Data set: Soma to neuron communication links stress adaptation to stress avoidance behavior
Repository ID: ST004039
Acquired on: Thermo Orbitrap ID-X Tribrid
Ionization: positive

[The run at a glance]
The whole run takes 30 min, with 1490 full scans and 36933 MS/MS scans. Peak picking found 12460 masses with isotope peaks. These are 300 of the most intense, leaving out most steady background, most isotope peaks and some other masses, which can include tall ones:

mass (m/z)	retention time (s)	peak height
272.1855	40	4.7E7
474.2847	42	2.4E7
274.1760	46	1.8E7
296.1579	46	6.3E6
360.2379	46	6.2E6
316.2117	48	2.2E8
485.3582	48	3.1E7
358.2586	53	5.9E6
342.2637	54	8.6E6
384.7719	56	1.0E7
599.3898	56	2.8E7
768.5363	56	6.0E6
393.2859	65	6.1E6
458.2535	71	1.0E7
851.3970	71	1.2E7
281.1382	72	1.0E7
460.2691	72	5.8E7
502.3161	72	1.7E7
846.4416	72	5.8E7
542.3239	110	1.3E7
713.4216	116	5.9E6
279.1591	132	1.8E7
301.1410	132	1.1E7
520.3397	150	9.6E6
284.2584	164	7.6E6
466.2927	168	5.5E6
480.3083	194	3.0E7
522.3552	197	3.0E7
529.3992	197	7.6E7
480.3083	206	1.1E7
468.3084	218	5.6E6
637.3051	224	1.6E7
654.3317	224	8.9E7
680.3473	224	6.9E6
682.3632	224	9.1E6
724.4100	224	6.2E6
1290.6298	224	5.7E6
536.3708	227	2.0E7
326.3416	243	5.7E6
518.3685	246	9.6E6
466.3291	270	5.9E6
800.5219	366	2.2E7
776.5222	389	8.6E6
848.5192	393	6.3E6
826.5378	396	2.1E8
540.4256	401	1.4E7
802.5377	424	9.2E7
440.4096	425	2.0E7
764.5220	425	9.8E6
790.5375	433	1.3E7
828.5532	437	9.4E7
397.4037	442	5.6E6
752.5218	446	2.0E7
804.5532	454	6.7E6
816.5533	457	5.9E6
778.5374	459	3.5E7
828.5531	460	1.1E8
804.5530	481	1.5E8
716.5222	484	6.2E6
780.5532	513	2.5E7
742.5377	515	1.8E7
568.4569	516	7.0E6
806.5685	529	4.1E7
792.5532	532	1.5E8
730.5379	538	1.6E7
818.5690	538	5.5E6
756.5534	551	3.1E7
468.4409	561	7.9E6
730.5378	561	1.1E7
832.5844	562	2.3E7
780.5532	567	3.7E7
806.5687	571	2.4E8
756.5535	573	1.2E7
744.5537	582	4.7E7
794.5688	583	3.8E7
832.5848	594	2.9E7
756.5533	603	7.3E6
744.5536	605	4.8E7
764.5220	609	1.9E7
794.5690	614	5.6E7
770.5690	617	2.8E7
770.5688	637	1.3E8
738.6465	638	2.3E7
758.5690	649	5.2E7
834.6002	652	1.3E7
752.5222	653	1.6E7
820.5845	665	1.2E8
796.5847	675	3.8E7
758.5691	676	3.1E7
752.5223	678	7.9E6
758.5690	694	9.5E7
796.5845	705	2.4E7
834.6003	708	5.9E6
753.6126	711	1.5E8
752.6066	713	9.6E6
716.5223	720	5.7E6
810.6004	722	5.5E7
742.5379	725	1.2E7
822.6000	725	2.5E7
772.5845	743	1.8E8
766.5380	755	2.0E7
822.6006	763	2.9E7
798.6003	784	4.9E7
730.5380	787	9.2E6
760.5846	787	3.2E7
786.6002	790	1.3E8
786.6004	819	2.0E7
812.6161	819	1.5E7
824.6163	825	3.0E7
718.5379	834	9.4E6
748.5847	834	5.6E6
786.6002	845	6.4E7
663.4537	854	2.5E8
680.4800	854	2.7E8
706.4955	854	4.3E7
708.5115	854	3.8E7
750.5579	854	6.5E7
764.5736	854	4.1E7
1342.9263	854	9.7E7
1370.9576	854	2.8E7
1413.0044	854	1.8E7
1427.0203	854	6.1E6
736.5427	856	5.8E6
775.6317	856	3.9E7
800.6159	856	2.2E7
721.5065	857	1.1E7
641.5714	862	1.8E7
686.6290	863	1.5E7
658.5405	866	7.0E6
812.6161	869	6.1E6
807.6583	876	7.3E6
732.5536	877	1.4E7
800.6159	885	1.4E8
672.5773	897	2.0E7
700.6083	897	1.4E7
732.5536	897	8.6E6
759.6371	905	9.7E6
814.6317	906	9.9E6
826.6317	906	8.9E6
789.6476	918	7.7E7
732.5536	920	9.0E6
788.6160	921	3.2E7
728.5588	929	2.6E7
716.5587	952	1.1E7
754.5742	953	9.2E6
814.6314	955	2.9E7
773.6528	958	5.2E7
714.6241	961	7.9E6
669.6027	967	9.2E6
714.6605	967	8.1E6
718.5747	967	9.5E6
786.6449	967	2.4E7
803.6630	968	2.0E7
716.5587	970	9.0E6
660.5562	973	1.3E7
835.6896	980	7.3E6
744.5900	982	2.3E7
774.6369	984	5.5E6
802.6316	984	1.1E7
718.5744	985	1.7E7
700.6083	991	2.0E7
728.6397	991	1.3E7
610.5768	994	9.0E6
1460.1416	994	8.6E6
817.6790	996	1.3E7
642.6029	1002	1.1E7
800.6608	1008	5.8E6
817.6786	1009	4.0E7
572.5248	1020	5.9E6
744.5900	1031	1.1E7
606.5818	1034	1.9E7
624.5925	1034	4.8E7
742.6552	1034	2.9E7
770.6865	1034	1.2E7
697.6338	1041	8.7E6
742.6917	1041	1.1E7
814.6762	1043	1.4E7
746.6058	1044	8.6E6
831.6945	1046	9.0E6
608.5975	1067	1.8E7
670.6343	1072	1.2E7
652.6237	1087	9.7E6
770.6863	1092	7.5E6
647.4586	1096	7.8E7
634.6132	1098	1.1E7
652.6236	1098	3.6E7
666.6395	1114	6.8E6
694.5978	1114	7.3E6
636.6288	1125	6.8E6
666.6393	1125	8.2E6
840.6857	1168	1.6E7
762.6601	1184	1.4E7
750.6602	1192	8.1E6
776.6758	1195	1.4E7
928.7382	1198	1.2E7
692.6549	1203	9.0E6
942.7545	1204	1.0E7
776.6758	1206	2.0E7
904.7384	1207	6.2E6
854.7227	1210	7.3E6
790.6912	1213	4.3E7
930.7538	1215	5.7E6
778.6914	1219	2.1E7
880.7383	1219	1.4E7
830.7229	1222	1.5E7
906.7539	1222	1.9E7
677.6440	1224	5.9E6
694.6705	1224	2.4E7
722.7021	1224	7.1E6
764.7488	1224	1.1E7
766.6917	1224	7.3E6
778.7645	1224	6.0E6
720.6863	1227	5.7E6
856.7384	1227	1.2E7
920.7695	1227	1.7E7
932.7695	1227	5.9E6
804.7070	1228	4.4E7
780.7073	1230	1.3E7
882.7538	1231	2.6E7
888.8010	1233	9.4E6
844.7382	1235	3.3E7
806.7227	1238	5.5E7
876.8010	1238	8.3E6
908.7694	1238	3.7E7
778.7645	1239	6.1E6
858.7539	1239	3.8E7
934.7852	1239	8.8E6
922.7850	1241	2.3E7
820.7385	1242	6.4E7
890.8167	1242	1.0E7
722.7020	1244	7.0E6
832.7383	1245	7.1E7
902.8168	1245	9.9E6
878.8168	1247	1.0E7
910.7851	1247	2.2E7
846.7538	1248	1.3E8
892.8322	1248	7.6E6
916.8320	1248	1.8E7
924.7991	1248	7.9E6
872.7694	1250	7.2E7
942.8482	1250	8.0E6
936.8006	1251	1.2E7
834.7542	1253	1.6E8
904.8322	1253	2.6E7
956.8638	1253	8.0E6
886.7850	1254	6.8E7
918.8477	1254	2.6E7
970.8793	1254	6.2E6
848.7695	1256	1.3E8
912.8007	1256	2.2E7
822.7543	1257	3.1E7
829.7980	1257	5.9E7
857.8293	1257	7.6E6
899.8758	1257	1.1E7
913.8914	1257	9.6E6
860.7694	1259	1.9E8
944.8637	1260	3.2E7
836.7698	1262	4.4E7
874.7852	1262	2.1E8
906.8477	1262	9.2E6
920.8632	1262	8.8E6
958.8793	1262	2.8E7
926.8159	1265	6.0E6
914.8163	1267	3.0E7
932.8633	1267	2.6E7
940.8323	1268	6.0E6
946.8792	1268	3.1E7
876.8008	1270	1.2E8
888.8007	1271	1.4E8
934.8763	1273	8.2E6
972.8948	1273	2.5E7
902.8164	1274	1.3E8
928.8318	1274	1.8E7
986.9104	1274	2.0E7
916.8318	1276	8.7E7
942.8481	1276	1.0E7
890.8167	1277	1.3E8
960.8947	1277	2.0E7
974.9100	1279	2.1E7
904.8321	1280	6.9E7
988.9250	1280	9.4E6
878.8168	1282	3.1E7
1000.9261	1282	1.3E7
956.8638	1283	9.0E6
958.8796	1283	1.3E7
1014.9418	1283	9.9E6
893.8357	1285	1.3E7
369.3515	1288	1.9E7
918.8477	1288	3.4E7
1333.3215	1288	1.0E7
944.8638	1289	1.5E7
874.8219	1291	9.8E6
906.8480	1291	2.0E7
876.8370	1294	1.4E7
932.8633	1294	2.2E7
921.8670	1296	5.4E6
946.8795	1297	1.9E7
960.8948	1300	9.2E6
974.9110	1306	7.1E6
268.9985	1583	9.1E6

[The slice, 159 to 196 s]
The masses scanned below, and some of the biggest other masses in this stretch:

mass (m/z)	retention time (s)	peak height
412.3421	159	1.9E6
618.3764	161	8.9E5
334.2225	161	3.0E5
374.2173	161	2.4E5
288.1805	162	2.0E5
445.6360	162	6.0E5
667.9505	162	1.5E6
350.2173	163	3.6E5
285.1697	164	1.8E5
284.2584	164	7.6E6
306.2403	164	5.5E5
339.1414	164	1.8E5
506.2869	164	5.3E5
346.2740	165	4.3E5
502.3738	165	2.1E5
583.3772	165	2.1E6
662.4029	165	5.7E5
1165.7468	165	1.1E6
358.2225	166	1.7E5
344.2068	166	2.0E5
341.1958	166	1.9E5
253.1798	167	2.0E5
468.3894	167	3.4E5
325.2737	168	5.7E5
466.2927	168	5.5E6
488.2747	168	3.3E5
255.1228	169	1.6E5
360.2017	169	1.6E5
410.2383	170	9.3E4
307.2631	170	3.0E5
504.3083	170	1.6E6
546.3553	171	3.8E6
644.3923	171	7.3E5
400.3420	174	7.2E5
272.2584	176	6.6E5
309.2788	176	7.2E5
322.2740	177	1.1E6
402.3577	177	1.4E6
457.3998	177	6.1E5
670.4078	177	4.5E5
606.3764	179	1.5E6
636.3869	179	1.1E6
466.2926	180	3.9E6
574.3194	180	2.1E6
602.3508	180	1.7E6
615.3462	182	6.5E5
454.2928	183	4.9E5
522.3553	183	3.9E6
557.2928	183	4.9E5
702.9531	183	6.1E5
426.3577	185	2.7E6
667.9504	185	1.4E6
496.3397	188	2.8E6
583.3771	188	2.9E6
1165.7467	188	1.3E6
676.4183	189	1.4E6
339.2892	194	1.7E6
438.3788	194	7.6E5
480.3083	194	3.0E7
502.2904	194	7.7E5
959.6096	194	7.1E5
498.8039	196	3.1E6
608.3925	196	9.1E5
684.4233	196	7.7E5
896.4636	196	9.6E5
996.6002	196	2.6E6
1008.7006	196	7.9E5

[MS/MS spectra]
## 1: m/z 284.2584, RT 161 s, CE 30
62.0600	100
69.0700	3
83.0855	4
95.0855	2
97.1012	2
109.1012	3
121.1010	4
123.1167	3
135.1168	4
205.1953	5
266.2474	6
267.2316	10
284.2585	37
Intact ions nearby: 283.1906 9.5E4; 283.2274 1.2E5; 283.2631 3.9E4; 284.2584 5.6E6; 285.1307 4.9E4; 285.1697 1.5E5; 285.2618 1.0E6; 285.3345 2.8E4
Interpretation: N-acylethanolamine; NAE 15:1; C17H33NO2; [M+H]+.
Peaks:
62.0600: C2H8NO+
83.0855: C6H11+
205.1953: C15H25+
266.2474: C17H32NO+ loss of H2O
267.2316: C17H31O2+ loss of NH3
284.2585: C17H34NO2+ precursor

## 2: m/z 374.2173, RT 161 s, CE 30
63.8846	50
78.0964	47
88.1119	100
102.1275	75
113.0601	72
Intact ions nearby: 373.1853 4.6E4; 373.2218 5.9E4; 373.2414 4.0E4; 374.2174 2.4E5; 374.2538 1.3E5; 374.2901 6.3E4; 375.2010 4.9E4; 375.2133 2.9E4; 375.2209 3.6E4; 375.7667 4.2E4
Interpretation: Best ion formula, uncertain: C18H32NO7+. A better scan would help confirm this. Confidence 0.86. The spectrum may be mixed.
Peaks:
88.1119: C5H14N+
102.1275: C6H16N+
113.0601: C6H9O2+

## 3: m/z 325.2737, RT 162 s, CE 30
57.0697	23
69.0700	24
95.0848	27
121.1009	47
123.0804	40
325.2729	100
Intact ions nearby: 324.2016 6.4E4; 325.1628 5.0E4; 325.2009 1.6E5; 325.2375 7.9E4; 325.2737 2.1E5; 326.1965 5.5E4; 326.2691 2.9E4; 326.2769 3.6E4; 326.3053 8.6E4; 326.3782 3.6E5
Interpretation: Best ion formula, uncertain: C20H37O3+. Confidence 0.80. The spectrum may be mixed.
Peaks:
57.0697: C4H9+
69.0700: C5H9+
95.0848: C7H11+
121.1009: C9H13+
123.0804: C8H11O+
325.2729: C20H37O3+ precursor

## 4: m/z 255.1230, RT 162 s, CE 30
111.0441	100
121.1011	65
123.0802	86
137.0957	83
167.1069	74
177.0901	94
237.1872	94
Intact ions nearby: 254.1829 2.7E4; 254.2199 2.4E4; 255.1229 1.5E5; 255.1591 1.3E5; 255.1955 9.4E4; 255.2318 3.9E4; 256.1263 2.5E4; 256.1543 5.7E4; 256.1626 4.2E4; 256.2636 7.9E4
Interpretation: Best ion formula, uncertain: C13H19O5+. A better scan would help confirm this. Confidence 0.83. The spectrum may be mixed.
Peaks:
111.0441: C6H7O2+ loss of C7H12O3
121.1011: C9H13+ loss of C4H6O5
123.0802: C8H11O+ loss of C5H8O4
137.0957: C9H13O+ loss of C4H6O4
167.1069: C10H15O2+ loss of C3H4O3
177.0901: C11H13O2+ loss of C2H6O3

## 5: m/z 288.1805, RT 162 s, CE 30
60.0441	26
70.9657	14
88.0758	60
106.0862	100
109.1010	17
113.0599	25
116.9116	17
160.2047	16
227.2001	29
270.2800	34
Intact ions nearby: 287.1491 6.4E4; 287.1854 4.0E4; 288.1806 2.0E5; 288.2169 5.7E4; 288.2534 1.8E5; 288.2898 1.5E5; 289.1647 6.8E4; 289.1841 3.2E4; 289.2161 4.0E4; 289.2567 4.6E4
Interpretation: Best ion formula, uncertain: C14H26NO5+. A better scan would help confirm this. Confidence 0.89. The spectrum may be mixed.
Peaks:
60.0441: C2H6NO+
88.0758: C4H10NO+
106.0862: C4H12NO2+ loss of C10H14O3
109.1010: C8H13+ loss of C6H13NO5
113.0599: C6H9O2+ loss of C8H17NO3

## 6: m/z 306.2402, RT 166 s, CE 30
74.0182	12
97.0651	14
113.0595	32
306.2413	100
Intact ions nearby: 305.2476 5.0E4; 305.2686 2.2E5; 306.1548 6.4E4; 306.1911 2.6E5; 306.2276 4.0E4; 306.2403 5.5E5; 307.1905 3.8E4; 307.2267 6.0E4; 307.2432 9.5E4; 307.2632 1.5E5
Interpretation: Elutes with scan 1, and the two masses fit one molecule, C17H33NO2, as [M+H]+ there and [M+Na]+ here. So this ion is probably C17H33NNaO2+.
Peaks:
97.0651: C6H9O+
113.0595: C6H9O2+ loss of C11H24NNa
306.2413: C17H33NNaO2+ precursor

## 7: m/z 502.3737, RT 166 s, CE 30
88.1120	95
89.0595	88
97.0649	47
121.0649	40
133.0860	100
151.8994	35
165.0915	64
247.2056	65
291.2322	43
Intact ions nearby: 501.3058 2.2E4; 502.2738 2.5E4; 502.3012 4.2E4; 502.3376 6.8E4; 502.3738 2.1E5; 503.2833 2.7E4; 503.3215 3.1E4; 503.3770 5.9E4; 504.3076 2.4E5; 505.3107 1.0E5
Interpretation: Composition C27H52NO7+; not identified further. Confidence 0.97.
Peaks:
97.0649: C6H9O+
121.0649: C8H9O+
165.0915: C10H13O2+
247.2056: C17H27O+

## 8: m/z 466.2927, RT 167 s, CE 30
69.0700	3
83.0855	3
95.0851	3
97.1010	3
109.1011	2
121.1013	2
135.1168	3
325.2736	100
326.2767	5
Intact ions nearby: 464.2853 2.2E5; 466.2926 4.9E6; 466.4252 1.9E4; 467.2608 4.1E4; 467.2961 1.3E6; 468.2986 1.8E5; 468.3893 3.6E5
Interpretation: Lipid: LPE 17:1 (C22H44NO7P, [M+H]+).
Peaks:
325.2736: C20H37O3+ loss of C2H8NO4P

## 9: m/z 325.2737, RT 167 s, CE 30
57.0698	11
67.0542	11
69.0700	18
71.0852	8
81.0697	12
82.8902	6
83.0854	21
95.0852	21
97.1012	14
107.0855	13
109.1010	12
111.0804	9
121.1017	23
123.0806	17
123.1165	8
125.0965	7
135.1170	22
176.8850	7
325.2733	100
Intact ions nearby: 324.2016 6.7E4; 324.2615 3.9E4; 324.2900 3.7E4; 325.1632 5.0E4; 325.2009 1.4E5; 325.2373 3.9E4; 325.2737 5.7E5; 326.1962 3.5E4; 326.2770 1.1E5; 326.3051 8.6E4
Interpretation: Appears at about the same time as scan 8, whose fragments include this mass, so it may be a piece broken off in the ion source. Without that clue: Composition C20H37O3+; not identified further. Confidence 1.00.
Peaks:
57.0698: C4H9+
67.0542: C5H7+
69.0700: C5H9+
71.0852: C5H11+
81.0697: C6H9+
83.0854: C6H11+
95.0852: C7H11+
97.1012: C7H13+
107.0855: C8H11+
109.1010: C8H13+
111.0804: C7H11O+
121.1017: C9H13+
123.0806: C8H11O+
123.1165: C9H15+
125.0965: C8H13O+
135.1170: C10H15+ loss of C10H22O3
325.2733: C20H37O3+ precursor

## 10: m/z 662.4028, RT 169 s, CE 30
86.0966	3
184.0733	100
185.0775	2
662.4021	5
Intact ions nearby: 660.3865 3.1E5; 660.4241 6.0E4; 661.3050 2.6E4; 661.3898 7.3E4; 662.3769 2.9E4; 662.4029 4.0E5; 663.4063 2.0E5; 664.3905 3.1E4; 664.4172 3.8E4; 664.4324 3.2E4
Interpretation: C33H61NO10P+; most likely C33H60NO10P as [M+H]+. No structure assigned. A better scan would help confirm this. Confidence 0.83.
Peaks:
184.0733: C5H15NO4P+
662.4021: C33H61NO10P+ precursor

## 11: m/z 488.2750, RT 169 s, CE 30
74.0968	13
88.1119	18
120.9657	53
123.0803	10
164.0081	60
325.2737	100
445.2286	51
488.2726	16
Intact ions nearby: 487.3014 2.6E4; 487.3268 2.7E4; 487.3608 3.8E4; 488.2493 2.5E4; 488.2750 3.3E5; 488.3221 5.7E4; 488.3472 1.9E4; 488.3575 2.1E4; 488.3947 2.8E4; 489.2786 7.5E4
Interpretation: Appears at about the same time as scan 8, and together they fit one molecule, C22H44NO7P, as [M+H]+ there and [M+Na]+ here. The ion is then C22H44NNaO7P+.
Peaks:
74.0968: C4H12N+
88.1119: C5H14N+
123.0803: C8H11O+
164.0081: C2H8NNaO4P+
325.2737: C20H37O3+ loss of C2H7NNaO4P
488.2726: C22H44NNaO7P+ precursor

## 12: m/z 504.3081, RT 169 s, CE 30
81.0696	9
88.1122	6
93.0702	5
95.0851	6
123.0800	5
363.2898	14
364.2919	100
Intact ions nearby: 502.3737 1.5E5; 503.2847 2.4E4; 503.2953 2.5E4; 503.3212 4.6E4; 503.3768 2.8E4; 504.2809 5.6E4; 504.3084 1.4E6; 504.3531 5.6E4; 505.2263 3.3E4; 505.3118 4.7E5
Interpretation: Best ion formula, uncertain: C25H47NO7P+. A better scan would help confirm this.

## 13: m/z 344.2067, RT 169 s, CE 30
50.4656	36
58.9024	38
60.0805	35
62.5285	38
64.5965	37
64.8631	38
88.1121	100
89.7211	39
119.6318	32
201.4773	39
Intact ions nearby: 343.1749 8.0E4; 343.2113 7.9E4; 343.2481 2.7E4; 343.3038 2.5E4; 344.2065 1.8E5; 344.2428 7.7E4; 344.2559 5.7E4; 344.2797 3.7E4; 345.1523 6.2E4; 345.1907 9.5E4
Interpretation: Best ion formula, uncertain: C17H30NO6+. Much of the strong signal is not assigned to this ion. The spectrum may be mixed.

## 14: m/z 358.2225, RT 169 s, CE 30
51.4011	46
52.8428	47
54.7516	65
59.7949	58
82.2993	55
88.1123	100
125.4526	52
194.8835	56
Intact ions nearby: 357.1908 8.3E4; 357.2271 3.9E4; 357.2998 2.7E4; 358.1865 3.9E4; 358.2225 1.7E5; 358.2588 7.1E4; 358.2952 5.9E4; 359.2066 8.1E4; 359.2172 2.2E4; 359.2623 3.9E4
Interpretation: Best ion formula, uncertain: C18H32NO6+. This ion alone may not settle the call. Much of the strong signal is not assigned to this ion.

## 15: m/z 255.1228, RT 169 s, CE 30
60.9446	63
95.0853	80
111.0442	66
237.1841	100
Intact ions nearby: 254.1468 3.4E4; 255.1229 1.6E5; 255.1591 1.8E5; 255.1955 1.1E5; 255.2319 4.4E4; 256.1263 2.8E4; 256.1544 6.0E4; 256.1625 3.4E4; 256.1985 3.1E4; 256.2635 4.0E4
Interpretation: Composition C13H19O5+; not identified further. A better scan would help confirm this. Much of the strong signal is not assigned to this ion. The spectrum may be mixed.

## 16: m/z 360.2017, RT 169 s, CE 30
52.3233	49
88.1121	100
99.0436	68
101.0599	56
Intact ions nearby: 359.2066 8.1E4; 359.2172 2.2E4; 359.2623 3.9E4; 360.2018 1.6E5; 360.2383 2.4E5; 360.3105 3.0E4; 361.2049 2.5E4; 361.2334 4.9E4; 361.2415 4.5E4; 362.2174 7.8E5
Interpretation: Best ion formula, uncertain: C17H30NO7+. Confidence 0.85. The spectrum may be mixed.
Peaks:
88.1121: C5H14N+
99.0436: C5H7O2+
101.0599: C5H9O2+

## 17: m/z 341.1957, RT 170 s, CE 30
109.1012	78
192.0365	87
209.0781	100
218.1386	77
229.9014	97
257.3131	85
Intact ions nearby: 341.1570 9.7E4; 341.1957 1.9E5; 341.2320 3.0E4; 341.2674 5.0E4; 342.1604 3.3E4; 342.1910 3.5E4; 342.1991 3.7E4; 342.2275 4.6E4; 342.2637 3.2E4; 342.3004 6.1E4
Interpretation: Best ion formula, uncertain: C18H29O6+. A better scan would help confirm this. The spectrum may be mixed.

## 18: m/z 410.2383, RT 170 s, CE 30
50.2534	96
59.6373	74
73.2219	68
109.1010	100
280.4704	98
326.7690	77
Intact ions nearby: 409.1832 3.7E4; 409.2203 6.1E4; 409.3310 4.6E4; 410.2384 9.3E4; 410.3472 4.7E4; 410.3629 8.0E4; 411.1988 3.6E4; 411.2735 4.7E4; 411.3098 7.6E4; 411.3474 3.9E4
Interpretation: Best ion formula, uncertain: C18H36NO9+. This ion alone may not settle the call. Much of the strong signal is not assigned to this ion. The spectrum may be mixed.

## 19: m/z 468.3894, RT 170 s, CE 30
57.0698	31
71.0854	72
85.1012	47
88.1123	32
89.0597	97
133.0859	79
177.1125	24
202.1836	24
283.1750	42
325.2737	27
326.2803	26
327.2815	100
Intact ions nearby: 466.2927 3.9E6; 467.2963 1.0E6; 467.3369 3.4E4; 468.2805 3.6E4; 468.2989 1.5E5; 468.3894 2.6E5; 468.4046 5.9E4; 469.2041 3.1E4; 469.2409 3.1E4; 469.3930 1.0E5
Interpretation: Best ion formula, uncertain: C24H54NO7+. Confidence 0.76. The spectrum may be mixed.
Peaks:
57.0698: C4H9+
71.0854: C5H11+
85.1012: C6H13+
283.1750: C12H27O7+ loss of C12H27N

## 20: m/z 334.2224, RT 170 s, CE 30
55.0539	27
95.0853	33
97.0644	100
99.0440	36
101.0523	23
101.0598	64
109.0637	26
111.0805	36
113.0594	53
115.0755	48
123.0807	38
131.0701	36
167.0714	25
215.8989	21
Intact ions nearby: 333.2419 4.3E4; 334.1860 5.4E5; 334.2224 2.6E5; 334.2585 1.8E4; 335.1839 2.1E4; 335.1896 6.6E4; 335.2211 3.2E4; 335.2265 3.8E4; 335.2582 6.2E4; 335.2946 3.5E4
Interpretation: C16H32NO6+; most likely C16H28O6 as [M+NH4]+. No structure assigned. Confidence 0.75. The spectrum may be mixed.
Peaks:
55.0539: C4H7+
95.0853: C7H11+
97.0644: C6H9O+
99.0440: C5H7O2+
101.0598: C5H9O2+
109.0637: C7H9O+
111.0805: C7H11O+
113.0594: C6H9O2+
115.0755: C6H11O2+
123.0807: C8H11O+
131.0701: C6H11O3+

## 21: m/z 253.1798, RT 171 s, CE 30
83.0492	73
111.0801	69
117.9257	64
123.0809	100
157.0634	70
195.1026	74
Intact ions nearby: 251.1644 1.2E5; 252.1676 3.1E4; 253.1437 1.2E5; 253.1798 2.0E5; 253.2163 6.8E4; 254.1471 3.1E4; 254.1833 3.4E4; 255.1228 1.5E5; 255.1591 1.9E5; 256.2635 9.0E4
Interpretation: Best ion formula, uncertain: C15H25O3+. Confidence 0.87.
Candidates for C15H24O3 [M+H]+, with the chance of each:
VLP T, CCC(C)CCCCc1cc(OC)c(C)c(=O)o1 0.08
2,2,11-trimethyldodec-10-ene-3,6,9-trione, CC(C)=CC(=O)CCC(=O)CCC(=O)C(C)(C)C 0.04
other 0.88
Peaks:
83.0492: C5H7O+ loss of C10H18O2
111.0801: C7H11O+ loss of C8H14O2
123.0809: C8H11O+ loss of C7H14O2

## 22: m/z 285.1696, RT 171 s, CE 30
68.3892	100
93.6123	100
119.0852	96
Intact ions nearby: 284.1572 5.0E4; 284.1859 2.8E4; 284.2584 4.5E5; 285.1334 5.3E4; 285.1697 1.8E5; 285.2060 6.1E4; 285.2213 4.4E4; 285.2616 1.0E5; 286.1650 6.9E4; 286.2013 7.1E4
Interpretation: Best ion formula, uncertain: C15H25O5+. A better scan would help confirm this. Much of the strong signal is not assigned to this ion. The spectrum may be mixed.

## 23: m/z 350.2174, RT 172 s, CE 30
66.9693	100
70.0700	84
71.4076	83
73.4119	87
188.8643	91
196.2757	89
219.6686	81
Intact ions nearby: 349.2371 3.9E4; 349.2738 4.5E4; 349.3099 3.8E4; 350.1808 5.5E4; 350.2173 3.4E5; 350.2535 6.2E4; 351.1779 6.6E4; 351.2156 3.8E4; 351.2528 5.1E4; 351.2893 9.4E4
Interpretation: Best ion formula, uncertain: C16H32NO7+. A better scan would help confirm this. Much of the strong signal is not assigned to this ion.

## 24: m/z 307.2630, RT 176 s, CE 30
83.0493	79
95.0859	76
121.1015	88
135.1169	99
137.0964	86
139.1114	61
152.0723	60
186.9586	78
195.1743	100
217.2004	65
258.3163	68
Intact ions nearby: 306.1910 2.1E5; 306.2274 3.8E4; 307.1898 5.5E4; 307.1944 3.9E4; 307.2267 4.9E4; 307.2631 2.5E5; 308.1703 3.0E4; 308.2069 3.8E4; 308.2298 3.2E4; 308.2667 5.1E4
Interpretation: Composition C20H35O2+; not identified further. Confidence 0.95.
Peaks:
83.0493: C5H7O+
95.0859: C7H11+
121.1015: C9H13+ loss of C11H22O2
135.1169: C10H15+ loss of C10H20O2
137.0964: C9H13O+ loss of C11H22O
139.1114: C9H15O+ loss of C11H20O
195.1743: C13H23O+ loss of C7H12O

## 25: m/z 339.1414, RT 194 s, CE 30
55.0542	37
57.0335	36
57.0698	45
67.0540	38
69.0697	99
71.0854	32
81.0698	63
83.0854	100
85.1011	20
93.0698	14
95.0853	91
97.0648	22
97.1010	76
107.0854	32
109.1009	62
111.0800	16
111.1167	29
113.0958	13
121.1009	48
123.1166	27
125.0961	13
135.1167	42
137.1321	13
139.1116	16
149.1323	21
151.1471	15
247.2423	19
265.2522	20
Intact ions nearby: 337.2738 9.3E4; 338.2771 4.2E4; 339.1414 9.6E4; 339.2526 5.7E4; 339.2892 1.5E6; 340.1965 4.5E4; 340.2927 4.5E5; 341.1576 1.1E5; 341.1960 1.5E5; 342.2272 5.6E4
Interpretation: C15H24NaO7+; most likely C15H24O7 as [M+Na]+. No structure assigned. This ion alone may not settle the call. Confidence 0.75. The spectrum may be mixed.
Peaks:
55.0542: C4H7+
57.0335: C3H5O+
57.0698: C4H9+
67.0540: C5H7+
69.0697: C5H9+
71.0854: C5H11+
81.0698: C6H9+
83.0854: C6H11+
85.1011: C6H13+
93.0698: C7H9+
95.0853: C7H11+
97.0648: C6H9O+
97.1010: C7H13+
107.0854: C8H11+
109.1009: C8H13+
111.0800: C7H11O+
111.1167: C8H15+
113.0958: C7H13O+
121.1009: C9H13+
123.1166: C9H15+
125.0961: C8H13O+
135.1167: C10H15+
137.1321: C10H17+
139.1116: C9H15O+
149.1323: C11H17+ loss of C4H7NaO7
151.1471: C11H19+ loss of C4H5NaO7

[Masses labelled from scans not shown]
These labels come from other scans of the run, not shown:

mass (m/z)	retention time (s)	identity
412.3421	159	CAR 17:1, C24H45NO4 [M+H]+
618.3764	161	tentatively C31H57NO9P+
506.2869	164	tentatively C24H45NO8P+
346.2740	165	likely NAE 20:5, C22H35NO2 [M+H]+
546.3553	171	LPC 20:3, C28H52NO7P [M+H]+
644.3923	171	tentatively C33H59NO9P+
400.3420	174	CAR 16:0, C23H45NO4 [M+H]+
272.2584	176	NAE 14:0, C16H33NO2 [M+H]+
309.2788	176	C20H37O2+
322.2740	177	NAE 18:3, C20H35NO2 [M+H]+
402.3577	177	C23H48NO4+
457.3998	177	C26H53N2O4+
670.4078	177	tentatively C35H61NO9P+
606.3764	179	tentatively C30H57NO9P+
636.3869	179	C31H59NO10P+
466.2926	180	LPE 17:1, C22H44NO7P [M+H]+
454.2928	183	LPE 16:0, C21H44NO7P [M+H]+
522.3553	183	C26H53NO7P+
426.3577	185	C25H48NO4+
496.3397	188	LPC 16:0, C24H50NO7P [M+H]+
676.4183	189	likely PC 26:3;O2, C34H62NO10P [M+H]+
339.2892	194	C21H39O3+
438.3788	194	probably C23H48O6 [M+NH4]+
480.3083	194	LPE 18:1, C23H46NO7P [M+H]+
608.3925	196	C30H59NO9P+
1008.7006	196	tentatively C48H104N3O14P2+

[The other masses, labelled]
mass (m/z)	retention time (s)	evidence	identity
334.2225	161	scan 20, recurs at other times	probably C16H28O6 [M+NH4]+ (the spectrum may be mixed) (perhaps background, or a peak's tail)
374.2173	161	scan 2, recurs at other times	tentatively C18H32NO7+ (the spectrum may be mixed) (perhaps background, or a peak's tail)
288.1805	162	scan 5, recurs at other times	tentatively C14H26NO5+ (the spectrum may be mixed) (perhaps background, or a peak's tail)
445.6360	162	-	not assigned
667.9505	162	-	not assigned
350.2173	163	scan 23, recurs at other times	tentatively C16H32NO7+ (the spectrum may be mixed) (perhaps background, or a peak's tail)
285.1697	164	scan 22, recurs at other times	tentatively C15H25O5+ (the spectrum may be mixed) (perhaps background, or a peak's tail)
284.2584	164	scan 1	NAE 15:1, C17H33NO2 [M+H]+
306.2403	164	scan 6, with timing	probably [M+Na]+ of the molecule that gives 284.2584 (NAE 15:1)
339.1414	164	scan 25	probably C15H24O7 [M+Na]+ (the spectrum may be mixed)
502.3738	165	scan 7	C27H52NO7+
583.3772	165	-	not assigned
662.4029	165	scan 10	probably C33H60NO10P [M+H]+
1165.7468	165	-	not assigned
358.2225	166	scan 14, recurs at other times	tentatively C18H32NO6+ (the spectrum may be mixed) (perhaps background, or a peak's tail)
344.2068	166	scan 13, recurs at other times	tentatively C17H30NO6+ (the spectrum may be mixed) (perhaps background, or a peak's tail)
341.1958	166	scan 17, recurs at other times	tentatively C18H29O6+ (the spectrum may be mixed) (perhaps background, or a peak's tail)
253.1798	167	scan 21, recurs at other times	tentatively C15H25O3+ (perhaps background, or a peak's tail)
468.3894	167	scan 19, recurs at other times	tentatively C24H54NO7+ (the spectrum may be mixed) (perhaps background, or a peak's tail)
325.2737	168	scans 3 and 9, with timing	C20H37O3+, probably an in-source fragment of the molecule that gives 466.2927 (LPE 17:1)
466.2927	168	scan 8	LPE 17:1, C22H44NO7P [M+H]+
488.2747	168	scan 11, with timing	probably [M+Na]+ of the molecule that gives 466.2927 (LPE 17:1)
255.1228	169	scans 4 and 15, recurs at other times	tentatively C13H19O5+ (the spectrum may be mixed) (perhaps background, or a peak's tail)
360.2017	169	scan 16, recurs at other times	tentatively C17H30NO7+ (the spectrum may be mixed) (perhaps background, or a peak's tail)
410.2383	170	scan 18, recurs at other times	tentatively C18H36NO9+ (the spectrum may be mixed) (perhaps background, or a peak's tail)
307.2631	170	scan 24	C20H35O2+
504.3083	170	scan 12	tentatively C25H47NO7P+
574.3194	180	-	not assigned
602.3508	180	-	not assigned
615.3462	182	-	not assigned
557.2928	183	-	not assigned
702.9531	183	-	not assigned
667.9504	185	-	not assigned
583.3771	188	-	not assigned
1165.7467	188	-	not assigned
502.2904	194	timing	probably [M+Na]+ of the molecule that gives 480.3083 (LPE 18:1)
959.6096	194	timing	probably [2M+H]+ of the molecule that gives 480.3083 (LPE 18:1)
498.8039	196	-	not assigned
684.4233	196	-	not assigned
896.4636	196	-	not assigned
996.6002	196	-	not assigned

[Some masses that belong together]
- At 164 s, 2 masses probably come from one molecule, NAE 15:1 (C17H33NO2): 284.2584 [M+H]+ and 306.2403 [M+Na]+.
- At 168 s, 3 masses probably come from one molecule, LPE 17:1 (C22H44NO7P): 466.2927 [M+H]+, 488.2747 [M+Na]+ and 325.2737 fragment.
- At 194 s, 3 masses probably come from one molecule, LPE 18:1 (C23H46NO7P): 480.3083 [M+H]+, 502.2904 [M+Na]+ and 959.6096 [2M+H]+.